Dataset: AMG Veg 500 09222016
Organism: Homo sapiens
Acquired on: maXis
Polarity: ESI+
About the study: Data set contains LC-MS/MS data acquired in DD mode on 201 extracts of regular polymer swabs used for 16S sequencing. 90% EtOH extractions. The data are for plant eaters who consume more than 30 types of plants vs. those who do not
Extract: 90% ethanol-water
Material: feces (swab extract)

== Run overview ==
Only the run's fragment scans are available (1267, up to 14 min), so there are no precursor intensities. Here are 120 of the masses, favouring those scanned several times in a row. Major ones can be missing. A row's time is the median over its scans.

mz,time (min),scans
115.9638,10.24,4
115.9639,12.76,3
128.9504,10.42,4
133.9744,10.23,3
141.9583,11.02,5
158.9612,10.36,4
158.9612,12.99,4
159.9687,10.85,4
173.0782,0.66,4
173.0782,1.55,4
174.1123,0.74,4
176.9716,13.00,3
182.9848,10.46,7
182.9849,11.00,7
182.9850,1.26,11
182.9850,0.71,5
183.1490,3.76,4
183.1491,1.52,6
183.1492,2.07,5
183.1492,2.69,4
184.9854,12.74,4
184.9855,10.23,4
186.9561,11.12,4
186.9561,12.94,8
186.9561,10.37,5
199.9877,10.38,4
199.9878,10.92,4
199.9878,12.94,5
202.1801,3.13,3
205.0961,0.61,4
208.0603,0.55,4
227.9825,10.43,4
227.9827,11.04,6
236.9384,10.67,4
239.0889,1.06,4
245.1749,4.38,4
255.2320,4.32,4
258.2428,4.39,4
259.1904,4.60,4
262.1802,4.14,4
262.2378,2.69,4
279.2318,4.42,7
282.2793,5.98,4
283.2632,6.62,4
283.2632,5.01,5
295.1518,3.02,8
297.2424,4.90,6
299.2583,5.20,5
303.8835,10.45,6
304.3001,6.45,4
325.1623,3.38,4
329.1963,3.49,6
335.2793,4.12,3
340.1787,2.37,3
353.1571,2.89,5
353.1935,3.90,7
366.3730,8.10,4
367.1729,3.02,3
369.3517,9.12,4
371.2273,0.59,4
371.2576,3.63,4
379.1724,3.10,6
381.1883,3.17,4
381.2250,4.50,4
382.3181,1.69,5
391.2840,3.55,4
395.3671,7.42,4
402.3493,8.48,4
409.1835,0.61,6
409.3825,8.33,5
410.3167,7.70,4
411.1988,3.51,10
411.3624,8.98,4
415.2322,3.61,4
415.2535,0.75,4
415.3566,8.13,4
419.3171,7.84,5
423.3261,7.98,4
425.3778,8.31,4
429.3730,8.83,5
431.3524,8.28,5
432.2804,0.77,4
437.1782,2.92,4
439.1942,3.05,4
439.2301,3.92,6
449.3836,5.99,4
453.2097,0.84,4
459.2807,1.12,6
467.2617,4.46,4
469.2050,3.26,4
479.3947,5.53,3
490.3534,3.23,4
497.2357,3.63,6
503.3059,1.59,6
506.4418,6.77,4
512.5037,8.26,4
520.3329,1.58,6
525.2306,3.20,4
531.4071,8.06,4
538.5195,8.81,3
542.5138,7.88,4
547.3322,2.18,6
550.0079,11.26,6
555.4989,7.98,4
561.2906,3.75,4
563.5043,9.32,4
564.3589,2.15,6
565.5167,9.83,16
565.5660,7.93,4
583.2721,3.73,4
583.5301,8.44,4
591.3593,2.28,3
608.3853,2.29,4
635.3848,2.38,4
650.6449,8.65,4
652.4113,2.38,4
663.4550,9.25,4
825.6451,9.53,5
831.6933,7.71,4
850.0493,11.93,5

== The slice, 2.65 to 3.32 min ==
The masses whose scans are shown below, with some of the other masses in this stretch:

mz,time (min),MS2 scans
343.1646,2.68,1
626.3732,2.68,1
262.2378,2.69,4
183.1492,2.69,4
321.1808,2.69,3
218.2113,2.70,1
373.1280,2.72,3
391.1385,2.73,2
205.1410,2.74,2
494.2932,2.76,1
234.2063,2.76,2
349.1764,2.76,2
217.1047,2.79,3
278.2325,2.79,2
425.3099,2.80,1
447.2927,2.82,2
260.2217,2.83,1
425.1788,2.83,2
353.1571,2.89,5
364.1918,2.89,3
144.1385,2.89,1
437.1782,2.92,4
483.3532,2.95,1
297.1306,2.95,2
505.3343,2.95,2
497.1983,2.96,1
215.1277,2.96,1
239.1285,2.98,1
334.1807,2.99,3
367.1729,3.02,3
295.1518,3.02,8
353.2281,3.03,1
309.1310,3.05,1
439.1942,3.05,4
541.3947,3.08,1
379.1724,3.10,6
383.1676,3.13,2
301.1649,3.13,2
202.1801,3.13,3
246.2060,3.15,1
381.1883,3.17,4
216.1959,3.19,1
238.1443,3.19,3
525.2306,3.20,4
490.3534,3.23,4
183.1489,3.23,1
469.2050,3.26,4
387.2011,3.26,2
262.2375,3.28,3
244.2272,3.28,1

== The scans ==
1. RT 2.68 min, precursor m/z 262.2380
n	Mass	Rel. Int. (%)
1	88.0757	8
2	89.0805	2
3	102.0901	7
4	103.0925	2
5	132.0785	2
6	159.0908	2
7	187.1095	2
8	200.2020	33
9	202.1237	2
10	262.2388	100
Tentative composition C14H32NO3+. A better scan would help confirm this.

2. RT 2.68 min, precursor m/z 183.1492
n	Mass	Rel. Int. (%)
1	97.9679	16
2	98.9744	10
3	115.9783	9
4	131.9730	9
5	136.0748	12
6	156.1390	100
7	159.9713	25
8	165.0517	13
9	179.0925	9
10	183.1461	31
Likely formula C10H18N2O ([M+H]+, ion C10H19N2O+). A better scan would help confirm this.
Peak formulas, by exact mass:
- 156.1390: C9H18NO+ (loss of HCN)

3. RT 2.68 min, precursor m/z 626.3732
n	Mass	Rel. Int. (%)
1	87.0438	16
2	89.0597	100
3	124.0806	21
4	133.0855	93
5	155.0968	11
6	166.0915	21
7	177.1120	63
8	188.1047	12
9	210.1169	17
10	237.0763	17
Small ions: 89.0597 C4H9O2+, 87.0438 C4H7O2+. Possible markers: 89.0597 (polyethylene glycol unit).

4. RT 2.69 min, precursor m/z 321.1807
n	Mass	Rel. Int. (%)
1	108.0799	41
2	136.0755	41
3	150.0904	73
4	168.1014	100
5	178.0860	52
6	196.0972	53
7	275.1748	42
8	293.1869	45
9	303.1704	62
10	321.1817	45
Likely formula C17H24N2O4 ([M+H]+, ion C17H25N2O4+).
Peak formulas, by exact mass:
- 108.0799: C7H10N+
- 136.0755: C8H10NO+
- 150.0904: C9H12NO+
- 168.1014: C9H14NO2+
- 178.0860: C10H12NO2+
- 196.0972: C10H14NO3+
- 275.1748: C16H23N2O2+ (loss of CH2O2)
- 293.1869: C16H25N2O3+ (loss of CO)
- 303.1704: C17H23N2O3+ (loss of H2O)
- 321.1817: C17H25N2O4+ precursor

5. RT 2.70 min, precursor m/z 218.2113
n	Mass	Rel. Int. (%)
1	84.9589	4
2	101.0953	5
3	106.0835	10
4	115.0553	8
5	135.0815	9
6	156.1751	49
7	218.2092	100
Small ions: 156.1751 C10H22N+. Formula candidates: C12H28NO2+ 0.25.

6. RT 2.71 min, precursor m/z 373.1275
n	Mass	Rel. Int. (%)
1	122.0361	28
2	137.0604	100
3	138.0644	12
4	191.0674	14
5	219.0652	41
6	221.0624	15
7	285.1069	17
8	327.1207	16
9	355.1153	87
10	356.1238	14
Likely formula C20H20O7 ([M+H]+, ion C20H21O7+). A better scan would help confirm this.
Peak formulas, by exact mass:
- 122.0361: C7H6O2+•
- 137.0604: C8H9O2+
- 219.0652: C12H11O4+
- 356.1238: C20H20O6+•
Candidates for C20H20O7 [M+H]+, with the chance of each:
- COc1cc(C2OC(=O)C3C(c4ccc(O)c(OC)c4)OCC23)ccc1O: 0.12
- COc1cc(O)cc(C2OC(=O)C3C(c4cc(O)cc(OC)c4)OCC23)c1: 0.04
- something else: 0.84

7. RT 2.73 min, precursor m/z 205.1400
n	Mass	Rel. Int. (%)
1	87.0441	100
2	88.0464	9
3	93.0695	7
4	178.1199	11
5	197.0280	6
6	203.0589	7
Not annotated.

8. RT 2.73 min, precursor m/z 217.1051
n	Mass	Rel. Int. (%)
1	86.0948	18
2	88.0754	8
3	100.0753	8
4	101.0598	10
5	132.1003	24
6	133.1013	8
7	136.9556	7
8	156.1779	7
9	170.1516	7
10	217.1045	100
Small ions: 88.0754 C4H10NO+.

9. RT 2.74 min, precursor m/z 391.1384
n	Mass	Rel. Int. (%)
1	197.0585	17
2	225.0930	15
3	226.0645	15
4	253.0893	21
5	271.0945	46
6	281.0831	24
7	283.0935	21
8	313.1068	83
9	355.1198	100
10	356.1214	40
Tentative composition C20H23O8+. This ion alone may not settle the call.

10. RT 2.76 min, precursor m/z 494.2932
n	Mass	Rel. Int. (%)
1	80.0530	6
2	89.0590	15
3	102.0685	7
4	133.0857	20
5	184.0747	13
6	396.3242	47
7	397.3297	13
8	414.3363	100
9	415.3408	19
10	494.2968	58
Neutral losses: SO3 to 414.3363. Small ions: 133.0857 C6H13O3+, 89.0590 C4H9O2+. Possible markers: 133.0857 (polyethylene glycol unit).

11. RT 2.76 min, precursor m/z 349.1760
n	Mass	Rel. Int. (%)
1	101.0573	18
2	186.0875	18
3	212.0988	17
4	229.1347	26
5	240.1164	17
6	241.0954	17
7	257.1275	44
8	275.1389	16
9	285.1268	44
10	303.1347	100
Tentative composition C18H25N2O5+.

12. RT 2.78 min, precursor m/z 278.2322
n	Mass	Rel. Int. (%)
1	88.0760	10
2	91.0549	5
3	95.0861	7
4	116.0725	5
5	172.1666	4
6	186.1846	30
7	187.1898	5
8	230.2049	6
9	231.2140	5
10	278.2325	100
Tentative composition C14H32NO4+.
Peak formulas, by exact mass:
- 88.0760: C4H10NO+
- 91.0549: C7H7+
- 95.0861: C7H11+
- 186.1846: C11H24NO+ (loss of C3H8O3)
- 278.2325: C14H32NO4+ precursor

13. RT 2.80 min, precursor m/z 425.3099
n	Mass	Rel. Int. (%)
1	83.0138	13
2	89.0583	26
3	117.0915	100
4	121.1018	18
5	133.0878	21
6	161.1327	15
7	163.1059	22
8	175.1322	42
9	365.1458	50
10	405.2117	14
[M+H]+ of C21H44O8; best candidate, uncertain: PPG (7), CC(O)COC(C)COC(C)COC(C)COC(C)COC(C)COC(C)CO.

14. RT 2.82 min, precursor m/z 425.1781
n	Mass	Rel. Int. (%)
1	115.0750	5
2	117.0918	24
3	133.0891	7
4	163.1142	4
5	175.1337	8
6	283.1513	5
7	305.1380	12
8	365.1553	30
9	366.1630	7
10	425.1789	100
Tentative composition C19H30NaO9+.
Peak formulas, by exact mass:
- 115.0750: C6H11O2+
- 117.0918: C6H13O2+
- 283.1513: C13H24NaO5+
- 305.1380: C17H21O5+
- 365.1553: C17H26NaO7+ (loss of C2H4O2)
- 366.1630: C17H27NaO7+•
- 425.1789: C19H30NaO9+ precursor

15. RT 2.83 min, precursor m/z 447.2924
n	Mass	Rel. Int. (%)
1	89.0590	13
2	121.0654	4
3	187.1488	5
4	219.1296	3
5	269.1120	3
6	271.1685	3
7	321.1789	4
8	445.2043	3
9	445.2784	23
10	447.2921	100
Elutes with scan 13, and together they fit one molecule, C21H44O8, as [M+H]+ there and [M+Na]+ here. The ion is then C21H44NaO8+.

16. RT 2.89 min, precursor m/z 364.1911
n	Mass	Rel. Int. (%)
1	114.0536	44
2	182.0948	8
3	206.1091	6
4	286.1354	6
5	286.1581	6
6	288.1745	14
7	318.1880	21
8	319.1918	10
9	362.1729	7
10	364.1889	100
No confident match or formula.

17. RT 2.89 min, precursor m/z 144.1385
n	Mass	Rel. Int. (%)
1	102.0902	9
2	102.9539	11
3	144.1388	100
Tentative composition C8H18NO+. A better scan would help confirm this.

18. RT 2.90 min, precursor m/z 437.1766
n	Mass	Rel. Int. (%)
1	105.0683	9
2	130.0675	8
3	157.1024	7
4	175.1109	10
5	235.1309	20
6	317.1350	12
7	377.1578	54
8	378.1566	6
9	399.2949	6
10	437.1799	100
The ion is C20H30NaO9+. A better scan would help confirm this.
Peak formulas, by exact mass:
- 175.1109: C12H15O+
- 235.1309: C12H20NaO3+
- 317.1350: C16H22NaO5+
- 377.1578: C18H26NaO7+ (loss of C2H4O2)
- 437.1799: C20H30NaO9+ precursor

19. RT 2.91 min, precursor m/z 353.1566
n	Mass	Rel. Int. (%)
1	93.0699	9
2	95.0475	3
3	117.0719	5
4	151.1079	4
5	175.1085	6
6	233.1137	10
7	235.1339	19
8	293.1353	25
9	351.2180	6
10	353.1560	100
Tentative composition C16H26NaO7+.
Peak formulas, by exact mass:
- 93.0699: C7H9+
- 95.0475: C4H8NaO+
- 175.1085: C10H16NaO+
- 233.1137: C12H18NaO3+
- 293.1353: C14H22NaO5+ (loss of C2H4O2)
- 353.1560: C16H26NaO7+ precursor

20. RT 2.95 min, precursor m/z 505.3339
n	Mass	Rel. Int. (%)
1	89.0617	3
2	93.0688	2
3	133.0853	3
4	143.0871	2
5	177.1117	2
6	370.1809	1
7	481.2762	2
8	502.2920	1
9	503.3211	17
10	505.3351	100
Tentative composition C24H50NaO9+. This ion alone may not settle the call.

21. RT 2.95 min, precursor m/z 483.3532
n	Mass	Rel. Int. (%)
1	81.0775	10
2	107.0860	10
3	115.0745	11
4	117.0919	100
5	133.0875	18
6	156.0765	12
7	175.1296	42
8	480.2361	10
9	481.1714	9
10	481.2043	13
[M+H]+ of C24H50O9; best candidate, uncertain: PPG (8), CC(O)COC(C)COC(C)COC(C)COC(C)COC(C)COC(C)COC(C)CO. Class: Organooxygen compounds.
Peak formulas, by exact mass:
- 107.0860: C8H11+
- 115.0745: C6H11O2+
- 117.0919: C6H13O2+
Candidates for C24H50O9 [M+H]+, with the chance of each:
- PPG (8), CC(O)COC(C)COC(C)COC(C)COC(C)COC(C)COC(C)COC(C)CO: 0.63
- CC(O)COC(C)COC(C)COC(C)COCC(C)OCC(C)OCC(C)OCC(C)O: 0.04
- something else: 0.33

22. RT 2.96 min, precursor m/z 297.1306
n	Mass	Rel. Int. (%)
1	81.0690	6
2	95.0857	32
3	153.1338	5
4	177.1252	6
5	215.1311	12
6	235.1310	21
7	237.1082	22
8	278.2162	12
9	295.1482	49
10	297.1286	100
Neutral losses: C2H4O2 to 237.1082. Small ions: 95.0857 C7H11+.

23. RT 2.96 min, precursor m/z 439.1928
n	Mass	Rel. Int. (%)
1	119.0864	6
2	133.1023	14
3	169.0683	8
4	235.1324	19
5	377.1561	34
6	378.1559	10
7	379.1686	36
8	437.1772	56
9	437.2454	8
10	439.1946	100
Tentative composition C20H32NaO9+. A better scan would help confirm this.

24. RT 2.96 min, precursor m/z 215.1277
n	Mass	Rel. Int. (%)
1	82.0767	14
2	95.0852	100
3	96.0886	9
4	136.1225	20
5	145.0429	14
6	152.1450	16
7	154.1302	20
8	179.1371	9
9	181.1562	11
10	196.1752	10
Tentative composition C11H19O4+. A better scan would help confirm this.
Peak formulas, by exact mass:
- 95.0852: C7H11+

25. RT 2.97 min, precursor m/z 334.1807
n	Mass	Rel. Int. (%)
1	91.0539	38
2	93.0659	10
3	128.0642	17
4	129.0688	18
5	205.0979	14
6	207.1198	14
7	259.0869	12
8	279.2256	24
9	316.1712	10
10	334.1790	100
Small ions: 91.0539 C7H7+. Possible markers: 91.0539 (benzyl or tropylium).

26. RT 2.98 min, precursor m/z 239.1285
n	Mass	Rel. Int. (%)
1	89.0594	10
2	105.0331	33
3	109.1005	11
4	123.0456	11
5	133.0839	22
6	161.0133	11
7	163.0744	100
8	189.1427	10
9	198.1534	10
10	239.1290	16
Tentative composition C13H19O4+.
Peak formulas, by exact mass:
- 89.0594: C4H9O2+
- 105.0331: C7H5O+
- 109.1005: C8H13+
- 163.0744: C10H11O2+ (loss of C3H8O2)
- 239.1290: C13H19O4+ precursor
Candidates for C13H18O4 [M+H]+, with the chance of each:
- 1-(2-hydroxypropoxy)propan-2-yl benzoate, CC(O)COCC(C)OC(=O)c1ccccc1: 0.29
- something else: 0.71

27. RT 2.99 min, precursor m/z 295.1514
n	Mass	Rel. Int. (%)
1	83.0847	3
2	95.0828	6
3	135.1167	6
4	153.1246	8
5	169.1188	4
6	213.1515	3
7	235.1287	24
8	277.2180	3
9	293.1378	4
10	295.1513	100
Tentative composition C14H24NaO5+.

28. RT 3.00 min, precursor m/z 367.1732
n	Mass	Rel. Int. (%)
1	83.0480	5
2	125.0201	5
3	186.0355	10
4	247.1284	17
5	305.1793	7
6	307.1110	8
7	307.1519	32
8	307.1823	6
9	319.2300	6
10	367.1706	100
Tentative composition C17H28NaO7+.

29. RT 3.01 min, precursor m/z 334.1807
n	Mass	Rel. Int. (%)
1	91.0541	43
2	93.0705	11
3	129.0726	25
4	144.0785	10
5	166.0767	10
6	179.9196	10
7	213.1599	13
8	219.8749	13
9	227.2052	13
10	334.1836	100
Small ions: 93.0705 C7H9+, 91.0541 C7H7+. Possible markers: 91.0541 (benzyl or tropylium).

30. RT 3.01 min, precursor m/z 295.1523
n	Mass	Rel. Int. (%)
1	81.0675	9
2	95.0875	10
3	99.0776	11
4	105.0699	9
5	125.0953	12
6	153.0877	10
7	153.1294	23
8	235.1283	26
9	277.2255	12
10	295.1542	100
Small ions: 105.0699 C8H9+.

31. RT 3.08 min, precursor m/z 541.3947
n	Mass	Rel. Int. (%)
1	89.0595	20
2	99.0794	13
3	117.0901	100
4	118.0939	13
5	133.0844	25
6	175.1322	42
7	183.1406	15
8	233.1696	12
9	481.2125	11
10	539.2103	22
[M+H]+ of C27H56O10, probably PPG (9), CC(O)COC(C)COC(C)COC(C)COC(C)COC(C)COC(C)COC(C)COC(C)CO.
Peak formulas, by exact mass:
- 89.0595: C4H9O2+
- 99.0794: C6H11O+
- 117.0901: C6H13O2+
- 175.1322: C9H19O3+
Candidates for C27H56O10 [M+H]+, with the chance of each:
- PPG (9), CC(O)COC(C)COC(C)COC(C)COC(C)COC(C)COC(C)COC(C)COC(C)CO: 0.85
- something else: 0.15

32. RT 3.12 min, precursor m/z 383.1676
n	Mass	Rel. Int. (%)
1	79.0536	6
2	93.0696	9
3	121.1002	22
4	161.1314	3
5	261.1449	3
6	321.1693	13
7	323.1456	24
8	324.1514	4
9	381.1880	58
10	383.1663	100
Likely formula C17H28O8 ([M+Na]+, ion C17H28NaO8+).

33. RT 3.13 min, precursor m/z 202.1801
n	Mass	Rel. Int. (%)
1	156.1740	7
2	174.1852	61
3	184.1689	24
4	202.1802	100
Likely formula C11H23NO2 ([M+H]+, ion C11H24NO2+).
Peak formulas, by exact mass:
- 156.1740: C10H22N+ (loss of CH2O2)
- 174.1852: C10H24NO+ (loss of CO)
- 184.1689: C11H22NO+ (loss of H2O)
- 202.1802: C11H24NO2+ precursor
Candidates for C11H23NO2 [M+H]+, with the chance of each:
- CCCCCCCCN(C=O)CCO (in silico): 0.18
- something else: 0.82

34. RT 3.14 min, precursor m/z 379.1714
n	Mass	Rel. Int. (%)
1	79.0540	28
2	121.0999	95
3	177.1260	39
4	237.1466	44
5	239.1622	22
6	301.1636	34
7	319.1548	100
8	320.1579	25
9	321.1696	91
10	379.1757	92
Small ions: 79.0540 C6H7+.

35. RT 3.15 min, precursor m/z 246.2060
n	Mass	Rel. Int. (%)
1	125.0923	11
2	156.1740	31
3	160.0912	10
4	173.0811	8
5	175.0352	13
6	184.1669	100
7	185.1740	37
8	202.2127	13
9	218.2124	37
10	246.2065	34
Tentative composition C13H28NO3+. This ion alone may not settle the call.

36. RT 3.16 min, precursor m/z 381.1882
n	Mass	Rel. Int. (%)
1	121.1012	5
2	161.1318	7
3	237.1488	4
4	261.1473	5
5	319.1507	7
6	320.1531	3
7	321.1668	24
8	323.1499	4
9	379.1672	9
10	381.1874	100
Likely formula C18H30O7 ([M+Na]+, ion C18H30NaO7+).
Peak formulas, by exact mass:
- 121.1012: C9H13+
- 161.1318: C12H17+
- 237.1488: C14H21O3+
- 261.1473: C16H21O3+
- 319.1507: C16H24NaO5+ (loss of C2H6O2)
- 321.1668: C16H26NaO5+ (loss of C2H4O2)
- 381.1874: C18H30NaO7+ precursor
Candidates for C18H30O7 [M+Na]+, with the chance of each:
- 2-[6-(2,4-diacetyloxybutyl)-3-methyloxan-2-yl]ethyl acetate, CC(=O)OCCC(CC1CCC(C)C(CCOC(C)=O)O1)OC(C)=O: 0.15
- something else: 0.85

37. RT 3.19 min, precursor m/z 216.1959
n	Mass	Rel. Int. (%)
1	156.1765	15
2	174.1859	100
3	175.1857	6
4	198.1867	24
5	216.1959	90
Likely formula C12H25NO2 ([M+H]+, ion C12H26NO2+). A better scan would help confirm this.
Peak formulas, by exact mass:
- 174.1859: C10H24NO+ (loss of C2H2O)
- 216.1959: C12H26NO2+ precursor
Candidates for C12H25NO2 [M+H]+, with the chance of each:
- CC(=O)NCCCCCCCCCCO (in silico): 0.13
- CCCCCCCCN(CCO)C(C)=O (in silico): 0.04
- something else: 0.83

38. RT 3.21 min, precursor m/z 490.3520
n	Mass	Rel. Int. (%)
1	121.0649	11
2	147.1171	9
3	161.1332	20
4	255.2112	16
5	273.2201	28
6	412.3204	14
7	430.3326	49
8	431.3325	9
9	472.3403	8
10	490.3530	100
Likely formula C29H47NO5 ([M+H]+, ion C29H48NO5+). Class: Steroids and steroid derivatives.
Peak formulas, by exact mass:
- 121.0649: C8H9O+
- 147.1171: C11H15+
- 161.1332: C12H17+
- 255.2112: C19H27+
- 273.2201: C19H29O+
- 412.3204: C27H42NO2+ (loss of C2H6O3)
- 430.3326: C27H44NO3+ (loss of C2H4O2)
- 472.3403: C29H46NO4+ (loss of H2O)
- 490.3530: C29H48NO5+ precursor
Candidates for C29H47NO5 [M+H]+, with the chance of each:
- CC(=O)OC1CC(CO)CNC12OC1CC3C4CCC5CC(O)CCC5(C)C4CCC3(C)C1C2C (in silico): 0.15
- CC(=O)OC1CCC2(C)C(CCC3C2CCC2(C)C3CC3OC4(NCC(CO)CC4O)C(C)C32)C1 (in silico): 0.03
- something else: 0.82

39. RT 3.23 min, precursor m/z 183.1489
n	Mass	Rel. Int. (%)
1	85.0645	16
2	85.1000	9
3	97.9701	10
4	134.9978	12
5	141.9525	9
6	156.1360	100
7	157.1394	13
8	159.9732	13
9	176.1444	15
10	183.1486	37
The ion is C10H19N2O+. A better scan would help confirm this. Much of the strong signal is not assigned to this ion.

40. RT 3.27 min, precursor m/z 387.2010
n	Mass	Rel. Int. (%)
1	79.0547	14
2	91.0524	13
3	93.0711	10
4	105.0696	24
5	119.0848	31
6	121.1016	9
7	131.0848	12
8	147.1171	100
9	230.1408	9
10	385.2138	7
Likely formula C19H30O8 ([M+H]+, ion C19H31O8+). Class: Prenol lipids.
Peak formulas, by exact mass:
- 79.0547: C6H7+
- 105.0696: C8H9+
- 119.0848: C9H11+
- 121.1016: C9H13+
- 131.0848: C10H11+
- 147.1171: C11H15+
Candidates for C19H30O8 [M+H]+, with the chance of each:
- Citroside A, CC(=O)C=C=C1C(C)(C)CC(O)CC1(C)OC1OC(CO)C(O)C(O)C1O: 0.39
- CC1=C(O)C(=O)CC(C)(C)C1C=CC(C)OC1OC(CO)C(O)C(O)C1O: 0.03
- something else: 0.58

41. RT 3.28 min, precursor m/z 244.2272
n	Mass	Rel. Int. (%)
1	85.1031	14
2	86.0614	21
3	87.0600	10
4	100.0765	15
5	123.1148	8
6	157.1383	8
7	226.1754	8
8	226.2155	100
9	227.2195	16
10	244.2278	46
Tentative composition C14H30NO2+. This ion alone may not settle the call.
Peak formulas, by exact mass:
- 100.0765: C5H10NO+
- 226.2155: C14H28NO+ (loss of H2O)
- 244.2278: C14H30NO2+ precursor

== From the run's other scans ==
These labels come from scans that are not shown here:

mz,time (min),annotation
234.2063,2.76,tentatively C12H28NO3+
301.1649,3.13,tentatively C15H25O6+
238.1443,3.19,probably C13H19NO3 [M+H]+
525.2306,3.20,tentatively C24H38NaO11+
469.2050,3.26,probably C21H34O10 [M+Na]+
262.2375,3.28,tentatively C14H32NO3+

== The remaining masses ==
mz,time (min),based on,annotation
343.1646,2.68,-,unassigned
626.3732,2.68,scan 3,unassigned
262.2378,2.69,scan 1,tentatively C14H32NO3+
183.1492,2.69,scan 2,probably C10H18N2O [M+H]+
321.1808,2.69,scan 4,probably C17H24N2O4 [M+H]+
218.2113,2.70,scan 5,unassigned
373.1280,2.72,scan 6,probably C20H20O7 [M+H]+
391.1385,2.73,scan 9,tentatively C20H23O8+
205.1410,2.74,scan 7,unassigned
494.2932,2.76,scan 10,unassigned
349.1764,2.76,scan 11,tentatively C18H25N2O5+
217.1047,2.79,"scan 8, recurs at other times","unassigned (perhaps background, or a peak's tail)"
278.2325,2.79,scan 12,tentatively C14H32NO4+
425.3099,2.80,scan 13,"tentatively PPG (7), C21H44O8 [M+H]+, usually a lab contaminant"
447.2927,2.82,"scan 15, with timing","probably [M+Na]+ of the molecule that gives 425.3099 (tentatively PPG (7)), usually a lab contaminant"
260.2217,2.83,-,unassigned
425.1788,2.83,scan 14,tentatively C19H30NaO9+
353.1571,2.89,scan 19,tentatively C16H26NaO7+
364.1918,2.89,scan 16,unassigned
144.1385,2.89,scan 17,tentatively C8H18NO+
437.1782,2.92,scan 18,probably C20H30NaO9+
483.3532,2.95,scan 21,"tentatively PPG (8), C24H50O9 [M+H]+, usually a lab contaminant"
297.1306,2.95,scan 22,unassigned
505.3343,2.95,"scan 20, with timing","probably [M+Na]+ of the molecule that gives 483.3532 (tentatively PPG (8)), usually a lab contaminant"
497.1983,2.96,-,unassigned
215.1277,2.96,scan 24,tentatively C11H19O4+
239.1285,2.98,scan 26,tentatively C13H19O4+
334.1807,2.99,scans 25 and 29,unassigned
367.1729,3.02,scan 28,tentatively C17H28NaO7+
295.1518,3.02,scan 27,tentatively C14H24NaO5+
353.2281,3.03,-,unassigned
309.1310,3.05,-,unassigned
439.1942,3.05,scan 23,tentatively C20H32NaO9+
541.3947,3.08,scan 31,"likely PPG (9), C27H56O10 [M+H]+, usually a lab contaminant"
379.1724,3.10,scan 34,unassigned
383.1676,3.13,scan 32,probably C17H28O8 [M+Na]+
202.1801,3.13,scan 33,probably C11H23NO2 [M+H]+
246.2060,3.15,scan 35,tentatively C13H28NO3+
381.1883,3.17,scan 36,probably C18H30O7 [M+Na]+
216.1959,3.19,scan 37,probably C12H25NO2 [M+H]+
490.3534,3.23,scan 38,probably C29H47NO5 [M+H]+
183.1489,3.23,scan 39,probably C10H19N2O+ (the spectrum may be mixed)
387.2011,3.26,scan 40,probably C19H30O8 [M+H]+
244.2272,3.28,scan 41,tentatively C14H30NO2+

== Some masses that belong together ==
- At 2.80 min, 2 masses probably come from one molecule, tentatively PPG (7) (C21H44O8), usually a lab contaminant: 425.3099 [M+H]+ and 447.2927 [M+Na]+.
- At 2.95 min, 2 masses probably come from one molecule, tentatively PPG (8) (C24H50O9), usually a lab contaminant: 483.3532 [M+H]+ and 505.3343 [M+Na]+.